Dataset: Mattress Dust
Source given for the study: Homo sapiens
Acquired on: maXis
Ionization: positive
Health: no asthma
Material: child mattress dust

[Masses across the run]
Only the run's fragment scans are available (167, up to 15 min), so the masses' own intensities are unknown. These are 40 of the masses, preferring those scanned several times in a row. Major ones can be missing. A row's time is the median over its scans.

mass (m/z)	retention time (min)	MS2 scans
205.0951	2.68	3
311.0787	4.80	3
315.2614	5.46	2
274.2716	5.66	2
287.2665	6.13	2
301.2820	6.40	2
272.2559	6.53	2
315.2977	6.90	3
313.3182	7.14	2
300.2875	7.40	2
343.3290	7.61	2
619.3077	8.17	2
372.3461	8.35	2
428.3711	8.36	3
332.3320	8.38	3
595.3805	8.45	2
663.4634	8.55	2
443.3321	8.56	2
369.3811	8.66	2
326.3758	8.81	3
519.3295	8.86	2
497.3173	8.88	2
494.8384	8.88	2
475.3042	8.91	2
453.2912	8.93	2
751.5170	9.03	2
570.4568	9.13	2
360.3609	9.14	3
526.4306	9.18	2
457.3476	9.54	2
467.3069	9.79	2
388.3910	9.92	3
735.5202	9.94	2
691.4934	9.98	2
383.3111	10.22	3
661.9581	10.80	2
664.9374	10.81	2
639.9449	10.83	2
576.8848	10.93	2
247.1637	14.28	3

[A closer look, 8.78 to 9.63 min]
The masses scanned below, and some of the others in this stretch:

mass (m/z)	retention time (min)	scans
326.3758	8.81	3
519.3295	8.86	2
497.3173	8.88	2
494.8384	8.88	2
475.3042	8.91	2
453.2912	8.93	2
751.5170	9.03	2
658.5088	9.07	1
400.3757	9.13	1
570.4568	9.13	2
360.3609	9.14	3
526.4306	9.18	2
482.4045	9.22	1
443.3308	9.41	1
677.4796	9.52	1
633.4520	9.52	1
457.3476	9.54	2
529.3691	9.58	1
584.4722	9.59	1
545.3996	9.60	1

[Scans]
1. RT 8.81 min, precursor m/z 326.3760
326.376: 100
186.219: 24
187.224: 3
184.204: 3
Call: The ion is C22H48N+. This scan alone may not settle the call.

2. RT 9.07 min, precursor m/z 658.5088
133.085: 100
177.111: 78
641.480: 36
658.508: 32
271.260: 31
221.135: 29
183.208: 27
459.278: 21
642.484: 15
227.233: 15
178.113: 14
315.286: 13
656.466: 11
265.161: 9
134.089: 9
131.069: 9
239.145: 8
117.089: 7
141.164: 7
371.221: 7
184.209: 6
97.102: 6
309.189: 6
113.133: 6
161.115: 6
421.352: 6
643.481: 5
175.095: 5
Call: [M+NH4]+ of C33H68O11; a weak lead is C13-Alcohol-10-ethoxylate, CCCCCCCCCCCCCOCCOCCOCCOCCOCCOCCOCCOCCOCCOCCO or something close to it. Likely class: Organooxygen compounds.
Chance of each structure for C33H68O11 [M+NH4]+:
C13-Alcohol-10-ethoxylate, CCCCCCCCCCCCCOCCOCCOCCOCCOCCOCCOCCOCCOCCOCCO 0.41
CC(C)CCCCCCCCCCOCCOCCOCCOCCOCCOCCOCCOCCOCCOCCO 0.04
something else 0.55
Peaks:
97.102 C7H13+
113.133 C8H17+
131.069 C6H11O3+
133.085 C6H13O3+
141.164 C10H21+
175.095 C8H15O4+
177.111 C8H17O4+
221.135 C17H17+
239.145 C17H19O+
265.161 C19H21O+
271.260 C17H35O2+
309.189 C14H29O7+
315.286 C19H39O3+
421.352 C23H49O6+
459.278 C20H43O11+
641.480 C33H69O11+
658.508 precursor

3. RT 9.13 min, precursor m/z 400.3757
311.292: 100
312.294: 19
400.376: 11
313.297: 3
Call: [M]+ of C24H50NO3; a weak lead is 2-hydroxyethyl-dimethyl-(2-octadecanoyloxyethyl)azanium, CCCCCCCCCCCCCCCCCC(=O)OCC[N+](C)(C)CCO or something close to it.
Peaks:
311.292 C20H39O2+
400.376 precursor

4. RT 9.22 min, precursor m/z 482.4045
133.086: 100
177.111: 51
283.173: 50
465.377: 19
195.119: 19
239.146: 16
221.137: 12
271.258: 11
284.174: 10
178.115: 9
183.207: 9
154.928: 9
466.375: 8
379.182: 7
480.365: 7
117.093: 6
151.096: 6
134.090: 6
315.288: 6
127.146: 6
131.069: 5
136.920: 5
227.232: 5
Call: Likely formula C25H52O7 ([M+NH4]+, ion C25H56NO7+). Likely class: Organooxygen compounds.
Chance of each structure for C25H52O7 [M+NH4]+:
CCCCCCCCCCCCCOCCOCCOCCOCCOCCOCCO 0.24
CCCCCCCCCCCC(C)OCCOCCOCCOCCOCCOCCO (in silico) 0.08
something else 0.68
Peaks:
117.093 C6H13O2+
131.069 C6H11O3+
151.096 C6H15O4+
283.173 C12H27O7+
465.377 C25H53O7+
466.375 C24H52NO7+

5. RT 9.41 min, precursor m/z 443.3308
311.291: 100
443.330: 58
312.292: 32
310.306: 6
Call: Likely formula C23H48O6 ([M+Na]+, ion C23H48NaO6+). Likely class: Organooxygen compounds. This ion alone may not settle the call.
Peaks:
311.291 C20H39O2+
443.330 precursor

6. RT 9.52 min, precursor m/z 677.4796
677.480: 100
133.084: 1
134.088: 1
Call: [M+Na]+ of C34H70O11; a weak lead is CCCCCCCCCCCCCCOCCOCCOCCOCCOCCOCCOCCOCCOCCOCCO or something close to it. Likely class: Organooxygen compounds. This ion alone may not settle the call.
Peaks:
133.084 C6H13O3+
677.480 precursor

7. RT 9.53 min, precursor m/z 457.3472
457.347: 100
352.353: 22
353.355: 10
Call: Tentative composition C24H50NaO6+. This ion alone may not settle the call.

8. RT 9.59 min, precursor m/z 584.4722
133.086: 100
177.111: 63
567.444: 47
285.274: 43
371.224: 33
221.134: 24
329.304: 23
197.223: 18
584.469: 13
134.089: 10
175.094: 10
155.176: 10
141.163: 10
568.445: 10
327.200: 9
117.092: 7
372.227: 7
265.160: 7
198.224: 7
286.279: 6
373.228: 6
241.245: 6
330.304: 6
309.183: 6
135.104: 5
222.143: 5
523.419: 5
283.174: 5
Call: [M+NH4]+ of C30H62O9; a weak lead is CCCCCCCCCCCCCCOCCOCCOCCOCCOCCOCCOCCOCCO or something close to it. Likely class: Organooxygen compounds.
Peaks:
117.092 C6H13O2+
133.086 C6H13O3+
141.163 C10H21+
177.111 C8H17O4+
221.134 C17H17+
283.174 C12H27O7+
327.200 C14H31O8+
371.224 C16H35O9+
523.419 C28H59O8+
567.444 C30H63O9+
584.469 precursor

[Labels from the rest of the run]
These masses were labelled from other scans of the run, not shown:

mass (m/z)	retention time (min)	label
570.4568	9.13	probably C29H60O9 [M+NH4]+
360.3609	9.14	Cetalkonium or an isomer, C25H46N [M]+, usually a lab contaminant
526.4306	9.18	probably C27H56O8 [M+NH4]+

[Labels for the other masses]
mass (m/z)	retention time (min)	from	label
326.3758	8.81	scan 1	probably C22H48N+
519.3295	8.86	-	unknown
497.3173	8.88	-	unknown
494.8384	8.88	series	likely a PEG-type polymer or detergent, in a series 44.026 Da apart in neutral mass
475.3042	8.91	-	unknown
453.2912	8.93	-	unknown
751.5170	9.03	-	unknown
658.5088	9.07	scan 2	tentatively C13-Alcohol-10-ethoxylate or an isomer, C33H68O11 [M+NH4]+, usually a lab contaminant
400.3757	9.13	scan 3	tentatively 2-hydroxyethyl-dimethyl-(2-octadecanoyloxyethyl)azanium or an isomer, C24H50NO3 [M]+, usually a lab contaminant
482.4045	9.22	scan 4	probably C25H52O7 [M+NH4]+
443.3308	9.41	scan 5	probably C23H48O6 [M+Na]+
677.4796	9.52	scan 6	tentatively CCCCCCCCCCCCCCOCCOCCOCCOCCOCCOCCOCCOCCOCCOCCO or an isomer, C34H70O11 [M+Na]+, usually a lab contaminant
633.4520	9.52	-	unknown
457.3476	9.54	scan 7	tentatively C24H50NaO6+
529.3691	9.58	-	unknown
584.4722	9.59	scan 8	tentatively CCCCCCCCCCCCCCOCCOCCOCCOCCOCCOCCOCCOCCO or an isomer, C30H62O9 [M+NH4]+, usually a lab contaminant
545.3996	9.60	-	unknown